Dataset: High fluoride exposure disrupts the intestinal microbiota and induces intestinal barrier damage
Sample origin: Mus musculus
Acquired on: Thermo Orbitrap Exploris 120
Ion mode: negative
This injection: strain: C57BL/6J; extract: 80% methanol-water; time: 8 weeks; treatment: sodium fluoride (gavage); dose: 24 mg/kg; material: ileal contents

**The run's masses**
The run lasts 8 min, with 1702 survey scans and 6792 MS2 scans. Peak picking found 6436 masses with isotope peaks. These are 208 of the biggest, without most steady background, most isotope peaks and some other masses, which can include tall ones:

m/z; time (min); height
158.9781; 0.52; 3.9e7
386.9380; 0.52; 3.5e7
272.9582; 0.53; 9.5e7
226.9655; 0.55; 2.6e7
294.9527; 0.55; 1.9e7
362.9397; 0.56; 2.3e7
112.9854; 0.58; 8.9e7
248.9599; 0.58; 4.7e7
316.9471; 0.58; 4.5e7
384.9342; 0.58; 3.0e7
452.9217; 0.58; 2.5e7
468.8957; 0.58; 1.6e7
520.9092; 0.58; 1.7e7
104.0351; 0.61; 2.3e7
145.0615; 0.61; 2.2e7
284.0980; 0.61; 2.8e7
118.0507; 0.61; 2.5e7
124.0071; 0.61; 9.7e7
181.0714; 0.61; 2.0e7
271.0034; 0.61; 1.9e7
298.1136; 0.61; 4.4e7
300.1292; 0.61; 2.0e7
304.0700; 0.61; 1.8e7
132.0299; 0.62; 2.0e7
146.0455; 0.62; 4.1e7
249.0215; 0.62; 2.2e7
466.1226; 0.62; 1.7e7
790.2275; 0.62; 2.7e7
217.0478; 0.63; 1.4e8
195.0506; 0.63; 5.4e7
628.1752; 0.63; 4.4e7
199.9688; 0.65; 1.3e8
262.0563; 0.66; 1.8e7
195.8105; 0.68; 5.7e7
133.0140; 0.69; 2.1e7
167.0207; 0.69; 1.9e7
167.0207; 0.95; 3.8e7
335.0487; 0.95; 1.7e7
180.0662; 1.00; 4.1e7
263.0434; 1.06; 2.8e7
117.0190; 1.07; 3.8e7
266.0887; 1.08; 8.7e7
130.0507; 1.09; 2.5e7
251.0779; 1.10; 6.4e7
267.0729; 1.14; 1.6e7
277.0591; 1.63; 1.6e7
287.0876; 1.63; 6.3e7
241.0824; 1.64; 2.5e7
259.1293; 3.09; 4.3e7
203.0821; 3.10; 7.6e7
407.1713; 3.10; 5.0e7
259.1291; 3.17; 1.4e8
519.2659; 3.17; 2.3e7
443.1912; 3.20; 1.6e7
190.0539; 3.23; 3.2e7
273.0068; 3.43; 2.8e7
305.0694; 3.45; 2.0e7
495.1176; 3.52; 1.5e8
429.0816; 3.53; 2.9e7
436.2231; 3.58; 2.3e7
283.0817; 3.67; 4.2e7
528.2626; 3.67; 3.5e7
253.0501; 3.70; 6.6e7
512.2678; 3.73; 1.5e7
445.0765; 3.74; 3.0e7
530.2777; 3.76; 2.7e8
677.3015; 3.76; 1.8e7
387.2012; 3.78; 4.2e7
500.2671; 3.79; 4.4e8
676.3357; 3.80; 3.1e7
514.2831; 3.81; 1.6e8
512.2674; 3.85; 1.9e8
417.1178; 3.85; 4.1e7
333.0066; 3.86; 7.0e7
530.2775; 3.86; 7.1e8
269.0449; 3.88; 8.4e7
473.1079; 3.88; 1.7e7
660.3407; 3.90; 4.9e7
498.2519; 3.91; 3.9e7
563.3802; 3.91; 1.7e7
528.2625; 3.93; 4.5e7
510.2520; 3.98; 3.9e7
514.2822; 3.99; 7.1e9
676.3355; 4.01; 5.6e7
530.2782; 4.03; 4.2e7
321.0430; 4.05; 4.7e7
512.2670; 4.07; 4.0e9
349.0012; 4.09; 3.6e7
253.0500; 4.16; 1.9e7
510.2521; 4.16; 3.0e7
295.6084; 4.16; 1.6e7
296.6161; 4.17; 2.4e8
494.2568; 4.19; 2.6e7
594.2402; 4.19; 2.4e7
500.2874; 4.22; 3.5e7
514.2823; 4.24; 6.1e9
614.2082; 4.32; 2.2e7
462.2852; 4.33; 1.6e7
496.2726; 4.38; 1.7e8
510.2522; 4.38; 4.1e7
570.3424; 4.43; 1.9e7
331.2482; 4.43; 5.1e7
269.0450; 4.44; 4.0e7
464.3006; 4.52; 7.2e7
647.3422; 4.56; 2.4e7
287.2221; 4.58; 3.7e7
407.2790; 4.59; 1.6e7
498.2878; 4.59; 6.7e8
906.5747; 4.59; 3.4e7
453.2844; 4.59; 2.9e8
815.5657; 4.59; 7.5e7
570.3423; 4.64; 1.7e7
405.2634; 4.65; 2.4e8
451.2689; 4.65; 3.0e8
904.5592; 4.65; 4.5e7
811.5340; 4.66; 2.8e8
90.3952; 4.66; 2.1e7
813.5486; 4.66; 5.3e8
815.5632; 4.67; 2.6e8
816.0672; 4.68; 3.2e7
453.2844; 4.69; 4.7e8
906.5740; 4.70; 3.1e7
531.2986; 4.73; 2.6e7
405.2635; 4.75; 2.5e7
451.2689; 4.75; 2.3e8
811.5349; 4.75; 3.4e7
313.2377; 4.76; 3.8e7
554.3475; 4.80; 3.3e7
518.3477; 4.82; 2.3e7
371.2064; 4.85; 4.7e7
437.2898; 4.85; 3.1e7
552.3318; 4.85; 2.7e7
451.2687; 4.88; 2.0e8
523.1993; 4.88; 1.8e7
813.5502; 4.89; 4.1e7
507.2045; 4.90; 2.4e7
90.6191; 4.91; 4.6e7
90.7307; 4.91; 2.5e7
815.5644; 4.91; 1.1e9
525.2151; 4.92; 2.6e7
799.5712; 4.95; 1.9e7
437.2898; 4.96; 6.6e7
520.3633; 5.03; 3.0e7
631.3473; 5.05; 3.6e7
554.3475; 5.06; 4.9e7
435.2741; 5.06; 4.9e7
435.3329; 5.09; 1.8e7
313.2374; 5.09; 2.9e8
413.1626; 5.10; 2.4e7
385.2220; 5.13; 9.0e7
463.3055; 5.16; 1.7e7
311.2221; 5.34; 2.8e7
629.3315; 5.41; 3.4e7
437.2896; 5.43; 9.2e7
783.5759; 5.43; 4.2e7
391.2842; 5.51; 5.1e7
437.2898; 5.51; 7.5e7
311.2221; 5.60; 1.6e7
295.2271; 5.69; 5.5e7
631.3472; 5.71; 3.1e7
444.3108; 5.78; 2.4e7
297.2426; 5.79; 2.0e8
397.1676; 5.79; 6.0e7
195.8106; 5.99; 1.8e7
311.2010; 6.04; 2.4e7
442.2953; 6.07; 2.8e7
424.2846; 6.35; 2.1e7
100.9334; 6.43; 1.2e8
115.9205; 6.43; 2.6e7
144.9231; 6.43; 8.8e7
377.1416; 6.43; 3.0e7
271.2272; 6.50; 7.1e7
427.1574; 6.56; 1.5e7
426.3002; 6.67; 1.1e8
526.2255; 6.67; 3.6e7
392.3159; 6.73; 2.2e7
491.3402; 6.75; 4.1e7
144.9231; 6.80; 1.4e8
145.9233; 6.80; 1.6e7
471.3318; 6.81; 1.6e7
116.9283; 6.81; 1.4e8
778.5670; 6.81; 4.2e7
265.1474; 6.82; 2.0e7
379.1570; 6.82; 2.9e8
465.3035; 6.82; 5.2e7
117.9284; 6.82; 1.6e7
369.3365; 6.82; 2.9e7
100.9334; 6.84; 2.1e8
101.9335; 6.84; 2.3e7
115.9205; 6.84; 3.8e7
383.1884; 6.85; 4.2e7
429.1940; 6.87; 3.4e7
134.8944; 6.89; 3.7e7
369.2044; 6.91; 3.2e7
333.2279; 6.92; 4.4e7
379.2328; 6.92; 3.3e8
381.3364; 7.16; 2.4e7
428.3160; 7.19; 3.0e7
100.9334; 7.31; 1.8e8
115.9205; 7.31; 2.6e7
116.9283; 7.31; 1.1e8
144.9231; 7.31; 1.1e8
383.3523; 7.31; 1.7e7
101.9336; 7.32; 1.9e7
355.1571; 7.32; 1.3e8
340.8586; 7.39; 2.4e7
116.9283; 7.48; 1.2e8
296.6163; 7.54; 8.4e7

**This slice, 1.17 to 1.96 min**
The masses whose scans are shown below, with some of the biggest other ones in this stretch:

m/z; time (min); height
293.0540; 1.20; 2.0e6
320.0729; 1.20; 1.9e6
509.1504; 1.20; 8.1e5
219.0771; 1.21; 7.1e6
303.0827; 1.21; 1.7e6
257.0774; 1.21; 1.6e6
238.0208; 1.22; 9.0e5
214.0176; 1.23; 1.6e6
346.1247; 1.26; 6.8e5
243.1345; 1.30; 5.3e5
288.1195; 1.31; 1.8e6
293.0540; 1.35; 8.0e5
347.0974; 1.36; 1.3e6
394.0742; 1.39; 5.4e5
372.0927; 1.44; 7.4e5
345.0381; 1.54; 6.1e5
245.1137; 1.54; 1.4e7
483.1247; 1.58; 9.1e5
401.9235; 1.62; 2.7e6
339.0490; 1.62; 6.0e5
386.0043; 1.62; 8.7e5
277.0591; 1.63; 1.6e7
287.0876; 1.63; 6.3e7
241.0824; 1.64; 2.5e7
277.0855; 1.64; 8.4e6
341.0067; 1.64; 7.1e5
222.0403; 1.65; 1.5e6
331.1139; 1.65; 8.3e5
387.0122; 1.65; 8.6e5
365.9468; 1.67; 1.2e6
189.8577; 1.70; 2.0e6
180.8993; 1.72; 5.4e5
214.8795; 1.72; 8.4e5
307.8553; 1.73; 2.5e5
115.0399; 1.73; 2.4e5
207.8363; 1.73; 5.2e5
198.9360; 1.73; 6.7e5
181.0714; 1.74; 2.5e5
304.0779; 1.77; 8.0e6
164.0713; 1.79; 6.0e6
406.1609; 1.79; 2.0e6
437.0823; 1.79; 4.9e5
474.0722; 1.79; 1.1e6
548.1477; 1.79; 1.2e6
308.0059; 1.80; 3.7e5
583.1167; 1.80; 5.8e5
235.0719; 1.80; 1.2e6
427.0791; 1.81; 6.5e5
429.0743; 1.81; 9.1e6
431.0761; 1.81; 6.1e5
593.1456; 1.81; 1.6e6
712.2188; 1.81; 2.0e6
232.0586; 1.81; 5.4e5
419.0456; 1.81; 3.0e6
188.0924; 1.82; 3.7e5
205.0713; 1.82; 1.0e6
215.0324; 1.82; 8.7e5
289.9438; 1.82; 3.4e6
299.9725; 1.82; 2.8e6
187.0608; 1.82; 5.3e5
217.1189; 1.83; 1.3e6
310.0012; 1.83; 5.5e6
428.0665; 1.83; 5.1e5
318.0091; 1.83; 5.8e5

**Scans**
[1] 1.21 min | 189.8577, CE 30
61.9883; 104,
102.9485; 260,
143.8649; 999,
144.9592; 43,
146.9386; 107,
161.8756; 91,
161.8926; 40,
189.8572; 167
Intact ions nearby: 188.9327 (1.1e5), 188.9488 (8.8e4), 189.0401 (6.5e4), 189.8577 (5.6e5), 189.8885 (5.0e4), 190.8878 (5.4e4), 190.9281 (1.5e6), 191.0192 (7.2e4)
Reads as inorganic or metal-containing ion.

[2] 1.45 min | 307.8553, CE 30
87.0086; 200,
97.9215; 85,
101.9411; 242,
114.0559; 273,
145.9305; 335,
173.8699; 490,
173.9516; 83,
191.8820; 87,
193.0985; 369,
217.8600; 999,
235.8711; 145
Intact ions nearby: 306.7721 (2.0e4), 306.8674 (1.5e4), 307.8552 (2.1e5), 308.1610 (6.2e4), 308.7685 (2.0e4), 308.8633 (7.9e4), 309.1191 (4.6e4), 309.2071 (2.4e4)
Reads as inorganic or metal-containing ion.

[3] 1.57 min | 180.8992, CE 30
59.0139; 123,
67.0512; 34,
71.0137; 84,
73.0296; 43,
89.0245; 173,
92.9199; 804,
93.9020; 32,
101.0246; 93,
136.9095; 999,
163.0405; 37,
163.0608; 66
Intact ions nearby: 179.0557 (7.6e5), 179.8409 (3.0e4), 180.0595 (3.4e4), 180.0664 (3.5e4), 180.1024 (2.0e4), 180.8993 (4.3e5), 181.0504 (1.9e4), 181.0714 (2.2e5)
Reads as inorganic or metal-containing ion. A better scan would help confirm this.

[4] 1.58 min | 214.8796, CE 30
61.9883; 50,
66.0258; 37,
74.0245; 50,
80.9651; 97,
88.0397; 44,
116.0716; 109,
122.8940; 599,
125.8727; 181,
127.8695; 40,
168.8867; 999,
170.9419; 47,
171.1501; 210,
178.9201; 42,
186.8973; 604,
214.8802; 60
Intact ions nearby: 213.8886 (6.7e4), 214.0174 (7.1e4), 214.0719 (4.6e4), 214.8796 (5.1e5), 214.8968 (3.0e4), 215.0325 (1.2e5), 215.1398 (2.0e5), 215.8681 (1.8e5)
Reads as inorganic or metal-containing ion.

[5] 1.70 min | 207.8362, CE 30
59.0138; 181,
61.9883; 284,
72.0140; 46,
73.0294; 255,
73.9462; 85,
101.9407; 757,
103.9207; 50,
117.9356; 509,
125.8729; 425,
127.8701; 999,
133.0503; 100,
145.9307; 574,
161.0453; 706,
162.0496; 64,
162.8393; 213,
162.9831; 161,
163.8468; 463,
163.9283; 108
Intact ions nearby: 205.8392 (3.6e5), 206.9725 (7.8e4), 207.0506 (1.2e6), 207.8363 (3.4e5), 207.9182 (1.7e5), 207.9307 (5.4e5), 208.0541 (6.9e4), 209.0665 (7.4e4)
Reads as inorganic or metal-containing ion. The spectrum may be mixed.

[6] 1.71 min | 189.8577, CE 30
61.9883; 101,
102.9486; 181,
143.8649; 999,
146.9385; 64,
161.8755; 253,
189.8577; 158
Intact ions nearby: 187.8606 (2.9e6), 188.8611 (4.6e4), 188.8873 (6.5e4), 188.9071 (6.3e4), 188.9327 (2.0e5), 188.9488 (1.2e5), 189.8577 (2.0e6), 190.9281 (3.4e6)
Reads as inorganic or metal-containing ion. A better scan would help confirm this.

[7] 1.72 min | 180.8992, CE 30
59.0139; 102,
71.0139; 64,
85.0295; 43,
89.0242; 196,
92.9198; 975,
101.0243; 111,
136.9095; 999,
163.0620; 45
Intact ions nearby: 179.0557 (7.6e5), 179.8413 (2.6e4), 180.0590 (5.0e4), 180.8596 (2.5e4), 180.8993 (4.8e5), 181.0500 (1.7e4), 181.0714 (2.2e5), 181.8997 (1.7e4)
Reads as inorganic or metal-containing ion.

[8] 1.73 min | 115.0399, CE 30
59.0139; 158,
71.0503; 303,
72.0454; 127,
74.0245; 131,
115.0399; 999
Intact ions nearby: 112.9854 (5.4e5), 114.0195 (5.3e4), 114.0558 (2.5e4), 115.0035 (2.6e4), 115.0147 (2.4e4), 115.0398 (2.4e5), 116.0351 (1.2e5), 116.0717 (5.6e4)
Ion formula C5H7O3-; adduct and structure open.

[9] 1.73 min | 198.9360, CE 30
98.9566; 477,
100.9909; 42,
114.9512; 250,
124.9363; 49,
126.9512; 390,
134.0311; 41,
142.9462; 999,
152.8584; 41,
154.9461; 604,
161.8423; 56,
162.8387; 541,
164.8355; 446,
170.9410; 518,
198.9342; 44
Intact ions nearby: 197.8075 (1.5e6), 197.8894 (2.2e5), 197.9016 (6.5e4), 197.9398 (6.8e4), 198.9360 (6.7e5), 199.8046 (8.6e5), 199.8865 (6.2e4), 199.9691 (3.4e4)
Reads as inorganic or metal-containing ion.

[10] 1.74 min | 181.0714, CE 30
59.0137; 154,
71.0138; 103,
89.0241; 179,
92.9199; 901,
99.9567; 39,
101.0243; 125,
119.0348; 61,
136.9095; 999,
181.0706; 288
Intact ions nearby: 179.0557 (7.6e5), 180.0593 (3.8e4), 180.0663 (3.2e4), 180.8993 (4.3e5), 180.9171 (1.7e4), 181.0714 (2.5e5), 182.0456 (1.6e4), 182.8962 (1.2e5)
Ion formula C6H13O6-; adduct and structure open. Much of the strong signal is not assigned to this ion. The spectrum may be mixed.

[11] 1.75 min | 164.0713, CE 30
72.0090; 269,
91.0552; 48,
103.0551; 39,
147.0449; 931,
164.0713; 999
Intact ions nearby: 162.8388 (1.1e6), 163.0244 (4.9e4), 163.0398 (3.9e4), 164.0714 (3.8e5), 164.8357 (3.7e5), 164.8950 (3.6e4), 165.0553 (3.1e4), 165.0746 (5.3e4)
[M-H]- of C9H11NO2: Phenylalanine, NC(Cc1ccccc1)C(=O)O. Class: Carboxylic acids and derivatives.
Structure candidates for C9H11NO2 [M-H]-, most likely first: Phenylalanine, NC(Cc1ccccc1)C(=O)O: 0.97; not listed: 0.03

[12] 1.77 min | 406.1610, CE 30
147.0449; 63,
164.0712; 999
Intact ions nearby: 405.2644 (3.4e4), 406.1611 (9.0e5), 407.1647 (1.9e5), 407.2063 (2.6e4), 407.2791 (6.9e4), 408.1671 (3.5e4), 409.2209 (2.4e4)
Ion formula probably C19H24N3O7-. A better scan would help confirm this.

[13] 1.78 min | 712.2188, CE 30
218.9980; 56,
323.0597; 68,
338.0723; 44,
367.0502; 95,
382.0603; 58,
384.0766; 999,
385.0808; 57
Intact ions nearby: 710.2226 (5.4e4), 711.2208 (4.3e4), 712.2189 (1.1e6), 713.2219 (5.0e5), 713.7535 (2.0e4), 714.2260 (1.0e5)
Tentative formulas, best first: C30H38N3O17-, score 0.82. The first would be C30H39N3O17 as [M-H]-.

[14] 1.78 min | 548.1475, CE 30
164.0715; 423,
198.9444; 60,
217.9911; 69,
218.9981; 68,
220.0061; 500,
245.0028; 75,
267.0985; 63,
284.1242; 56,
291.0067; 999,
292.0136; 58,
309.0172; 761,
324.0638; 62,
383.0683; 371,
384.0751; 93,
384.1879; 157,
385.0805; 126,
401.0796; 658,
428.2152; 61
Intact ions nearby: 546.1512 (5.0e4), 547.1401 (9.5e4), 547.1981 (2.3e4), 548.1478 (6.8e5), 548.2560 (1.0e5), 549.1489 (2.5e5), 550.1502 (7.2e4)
Unknown.

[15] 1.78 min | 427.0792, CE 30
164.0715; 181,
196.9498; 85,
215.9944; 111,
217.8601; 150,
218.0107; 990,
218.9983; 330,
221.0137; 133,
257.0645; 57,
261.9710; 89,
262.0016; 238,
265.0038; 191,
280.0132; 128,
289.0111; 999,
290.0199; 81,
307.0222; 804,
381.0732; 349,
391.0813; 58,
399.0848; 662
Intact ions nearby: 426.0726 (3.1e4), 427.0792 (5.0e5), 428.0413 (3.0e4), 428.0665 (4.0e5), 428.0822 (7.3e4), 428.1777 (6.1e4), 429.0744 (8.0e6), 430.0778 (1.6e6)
Mass differences fit CO to 399.0848, CH2O2 to 381.0732.

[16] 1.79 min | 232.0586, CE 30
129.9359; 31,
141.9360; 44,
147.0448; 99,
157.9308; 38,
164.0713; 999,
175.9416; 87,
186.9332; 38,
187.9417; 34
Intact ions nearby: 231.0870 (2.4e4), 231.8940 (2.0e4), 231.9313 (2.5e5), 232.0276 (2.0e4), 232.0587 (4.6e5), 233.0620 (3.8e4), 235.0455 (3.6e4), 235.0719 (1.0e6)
Appears at about the same time as scan 11, and together they fit one molecule, C9H11NO2, as [M-H]- there and [M-H+HCOONa]- here. [M-H+HCOONa]- of C9H11NO2, probably Phenylalanine, NC(Cc1ccccc1)C(=O)O. Class: Carboxylic acids and derivatives. Another ion of the same compound would help confirm this.

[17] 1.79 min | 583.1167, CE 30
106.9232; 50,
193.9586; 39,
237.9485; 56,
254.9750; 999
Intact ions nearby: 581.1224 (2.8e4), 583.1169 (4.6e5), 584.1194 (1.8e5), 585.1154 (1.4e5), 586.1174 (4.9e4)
Reads as inorganic or metal-containing ion.

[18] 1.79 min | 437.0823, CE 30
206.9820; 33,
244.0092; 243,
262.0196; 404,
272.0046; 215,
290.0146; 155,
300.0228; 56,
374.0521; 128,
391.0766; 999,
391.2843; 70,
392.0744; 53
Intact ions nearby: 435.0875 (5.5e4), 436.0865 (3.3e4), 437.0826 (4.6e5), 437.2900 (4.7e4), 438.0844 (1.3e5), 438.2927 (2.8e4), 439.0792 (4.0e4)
Tentative formulas, best first: C18H17N2O11-, score 0.88. Mass differences fit CH2O2 to 391.0766.

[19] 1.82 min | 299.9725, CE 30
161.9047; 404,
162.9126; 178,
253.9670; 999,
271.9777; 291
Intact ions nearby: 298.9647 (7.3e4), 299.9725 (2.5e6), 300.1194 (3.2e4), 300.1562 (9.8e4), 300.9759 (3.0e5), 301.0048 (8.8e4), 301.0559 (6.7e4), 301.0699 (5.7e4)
Reads as inorganic or metal-containing ion.

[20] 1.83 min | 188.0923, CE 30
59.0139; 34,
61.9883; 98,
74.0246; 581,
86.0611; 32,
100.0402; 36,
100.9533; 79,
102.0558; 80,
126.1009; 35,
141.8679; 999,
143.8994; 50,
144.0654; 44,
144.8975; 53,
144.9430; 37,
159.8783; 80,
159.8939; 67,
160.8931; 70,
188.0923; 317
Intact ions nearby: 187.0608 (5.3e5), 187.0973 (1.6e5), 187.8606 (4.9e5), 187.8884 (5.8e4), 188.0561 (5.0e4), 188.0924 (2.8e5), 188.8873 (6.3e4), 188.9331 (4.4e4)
Ion C8H14NO4-, likely [M-H]- of C8H15NO4; structure open. The spectrum may be mixed.

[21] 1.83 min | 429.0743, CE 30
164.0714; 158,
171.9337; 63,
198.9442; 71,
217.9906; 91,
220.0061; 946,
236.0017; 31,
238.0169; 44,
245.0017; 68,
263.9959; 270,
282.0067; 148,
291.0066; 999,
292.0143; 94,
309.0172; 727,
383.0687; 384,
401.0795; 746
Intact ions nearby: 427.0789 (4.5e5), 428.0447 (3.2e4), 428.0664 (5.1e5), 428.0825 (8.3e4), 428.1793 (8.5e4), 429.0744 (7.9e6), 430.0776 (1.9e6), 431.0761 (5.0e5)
Mass differences fit CO to 401.0795, CH2O2 to 383.0687.

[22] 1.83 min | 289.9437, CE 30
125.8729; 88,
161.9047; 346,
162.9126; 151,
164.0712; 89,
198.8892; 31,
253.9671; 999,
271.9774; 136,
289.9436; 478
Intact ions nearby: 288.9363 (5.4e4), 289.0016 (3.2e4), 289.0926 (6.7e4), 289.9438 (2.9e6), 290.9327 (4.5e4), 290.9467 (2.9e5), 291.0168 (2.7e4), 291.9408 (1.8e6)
Reads as inorganic or metal-containing ion.

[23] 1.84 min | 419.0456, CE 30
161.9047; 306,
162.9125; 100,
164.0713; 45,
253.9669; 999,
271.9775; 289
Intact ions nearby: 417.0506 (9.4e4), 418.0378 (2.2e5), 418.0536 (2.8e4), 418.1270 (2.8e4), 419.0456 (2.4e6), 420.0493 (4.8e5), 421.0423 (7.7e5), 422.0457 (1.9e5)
Reads as inorganic or metal-containing ion.

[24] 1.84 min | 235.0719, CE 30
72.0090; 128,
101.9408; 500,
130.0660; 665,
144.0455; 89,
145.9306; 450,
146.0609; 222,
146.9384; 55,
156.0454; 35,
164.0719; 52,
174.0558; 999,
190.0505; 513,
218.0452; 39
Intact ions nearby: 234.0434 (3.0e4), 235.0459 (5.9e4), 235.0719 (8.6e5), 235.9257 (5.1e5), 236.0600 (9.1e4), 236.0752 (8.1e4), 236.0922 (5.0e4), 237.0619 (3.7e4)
[M-H]- of C11H12N2O4; best candidate, uncertain: Formylkynurenine, NC(CC(=O)c1ccccc1NC=O)C(=O)O. Class: Carboxylic acids and derivatives.
Structure candidates for C11H12N2O4 [M-H]-, most likely first: Formylkynurenine, NC(CC(=O)c1ccccc1NC=O)C(=O)O: 0.63; NC(=O)C(=O)NC(Cc1ccccc1)C(=O)O (in silico): 0.04; O=C(O)C(Cc1ccccc1)N1C=C(O)ON1: 0.03; O=C(C=NO)NC(Cc1ccccc1)C(=O)O (in silico): 0.03; not listed: 0.27

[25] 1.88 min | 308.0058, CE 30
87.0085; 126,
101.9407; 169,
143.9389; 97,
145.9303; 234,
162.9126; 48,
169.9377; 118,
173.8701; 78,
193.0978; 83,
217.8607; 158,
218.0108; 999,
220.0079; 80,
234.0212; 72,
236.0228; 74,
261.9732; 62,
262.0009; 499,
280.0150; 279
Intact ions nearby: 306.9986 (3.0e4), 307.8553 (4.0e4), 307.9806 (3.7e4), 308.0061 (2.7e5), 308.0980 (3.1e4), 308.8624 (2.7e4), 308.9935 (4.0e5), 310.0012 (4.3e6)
Mass differences fit CH2O2 to 262.0009.

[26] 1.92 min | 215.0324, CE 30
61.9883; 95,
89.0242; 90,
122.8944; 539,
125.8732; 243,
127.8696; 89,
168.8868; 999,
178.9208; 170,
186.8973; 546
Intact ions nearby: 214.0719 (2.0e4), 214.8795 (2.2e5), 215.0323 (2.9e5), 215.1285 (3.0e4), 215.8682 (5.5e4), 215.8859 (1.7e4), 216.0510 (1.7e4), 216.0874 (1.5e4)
Reads as inorganic or metal-containing ion.

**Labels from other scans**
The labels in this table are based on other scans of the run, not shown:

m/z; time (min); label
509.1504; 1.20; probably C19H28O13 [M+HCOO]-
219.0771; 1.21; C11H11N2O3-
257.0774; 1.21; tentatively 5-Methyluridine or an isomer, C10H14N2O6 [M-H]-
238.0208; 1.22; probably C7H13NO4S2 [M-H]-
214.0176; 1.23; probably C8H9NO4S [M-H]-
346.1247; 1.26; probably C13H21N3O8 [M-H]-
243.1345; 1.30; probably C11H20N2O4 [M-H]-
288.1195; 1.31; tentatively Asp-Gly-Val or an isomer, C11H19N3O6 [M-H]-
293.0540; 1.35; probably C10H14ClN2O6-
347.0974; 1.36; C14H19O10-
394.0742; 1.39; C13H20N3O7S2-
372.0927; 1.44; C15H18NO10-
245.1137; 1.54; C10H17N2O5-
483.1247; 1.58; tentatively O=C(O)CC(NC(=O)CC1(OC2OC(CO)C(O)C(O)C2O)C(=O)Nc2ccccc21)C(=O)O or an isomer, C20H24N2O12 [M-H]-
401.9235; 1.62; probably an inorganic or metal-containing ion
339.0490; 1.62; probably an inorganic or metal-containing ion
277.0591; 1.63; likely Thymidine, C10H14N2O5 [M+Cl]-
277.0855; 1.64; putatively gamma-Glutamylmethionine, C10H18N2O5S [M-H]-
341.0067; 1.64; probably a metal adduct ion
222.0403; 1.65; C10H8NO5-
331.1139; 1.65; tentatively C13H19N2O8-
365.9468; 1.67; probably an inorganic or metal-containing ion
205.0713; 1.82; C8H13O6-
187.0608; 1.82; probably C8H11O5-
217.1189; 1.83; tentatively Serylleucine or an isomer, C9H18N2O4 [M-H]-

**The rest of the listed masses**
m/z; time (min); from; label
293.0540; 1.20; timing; probably [M+Cl]- of the molecule that gives 257.0774 (tentatively 5-Methyluridine or an isomer)
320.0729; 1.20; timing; probably [M+NO3]- of the molecule that gives 257.0774 (tentatively 5-Methyluridine or an isomer)
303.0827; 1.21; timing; probably [M+HCOO]- of the molecule that gives 257.0774 (tentatively 5-Methyluridine or an isomer)
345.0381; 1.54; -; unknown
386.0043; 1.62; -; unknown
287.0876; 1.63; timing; probably [M+HCOO]- of the molecule that gives 277.0591 (likely Thymidine)
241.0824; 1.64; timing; probably [M-H]- of the molecule that gives 277.0591 (likely Thymidine)
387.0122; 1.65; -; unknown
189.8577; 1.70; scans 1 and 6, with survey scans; probably an isotope peak of 187.8606
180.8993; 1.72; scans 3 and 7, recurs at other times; probably an inorganic or metal-containing ion (perhaps background, or a peak's tail)
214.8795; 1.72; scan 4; probably an inorganic or metal-containing ion
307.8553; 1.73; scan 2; probably an inorganic or metal-containing ion
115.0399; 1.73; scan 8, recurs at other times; C5H7O3- (perhaps background, or a peak's tail)
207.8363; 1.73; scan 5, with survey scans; probably an isotope peak of 205.8393
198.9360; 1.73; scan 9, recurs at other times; probably an inorganic or metal-containing ion (perhaps background, or a peak's tail)
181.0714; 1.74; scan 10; probably C6H13O6- (the spectrum may be mixed)
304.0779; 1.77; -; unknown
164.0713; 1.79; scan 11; Phenylalanine, C9H11NO2 [M-H]-
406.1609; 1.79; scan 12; tentatively C19H24N3O7-
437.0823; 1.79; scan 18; unknown
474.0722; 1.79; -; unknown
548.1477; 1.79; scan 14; unknown
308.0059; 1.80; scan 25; unknown
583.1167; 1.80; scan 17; probably an inorganic or metal-containing ion
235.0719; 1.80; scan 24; tentatively Formylkynurenine, C11H12N2O4 [M-H]-
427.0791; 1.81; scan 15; unknown
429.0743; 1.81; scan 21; unknown
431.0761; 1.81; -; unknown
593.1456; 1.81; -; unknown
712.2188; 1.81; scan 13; unknown
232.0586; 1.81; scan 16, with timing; probably [M-H+HCOONa]- of the molecule that gives 164.0713 (Phenylalanine)
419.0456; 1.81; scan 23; probably an inorganic or metal-containing ion
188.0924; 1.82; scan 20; probably C8H15NO4 [M-H]- (the spectrum may be mixed)
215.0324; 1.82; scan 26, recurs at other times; probably an inorganic or metal-containing ion (perhaps background, or a peak's tail)
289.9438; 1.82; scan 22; probably an inorganic or metal-containing ion
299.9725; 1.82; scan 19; probably an inorganic or metal-containing ion
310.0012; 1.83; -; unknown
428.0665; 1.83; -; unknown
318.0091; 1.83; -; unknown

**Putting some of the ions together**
- At 1.21 min, 4 masses probably come from one molecule, tentatively 5-Methyluridine or an isomer (C10H14N2O6): 257.0774 [M-H]-, 303.0827 [M+HCOO]-, 293.0540 [M+Cl]- and 320.0729 [M+NO3]-.
- At 1.63 min, 3 masses probably come from one molecule, likely Thymidine (C10H14N2O5): 277.0591 [M+Cl]-, 241.0824 [M-H]- and 287.0876 [M+HCOO]-.
- At 1.79 min, 2 masses probably come from one molecule, Phenylalanine (C9H11NO2): 164.0713 [M-H]- and 232.0586 [M-H+HCOONa]-.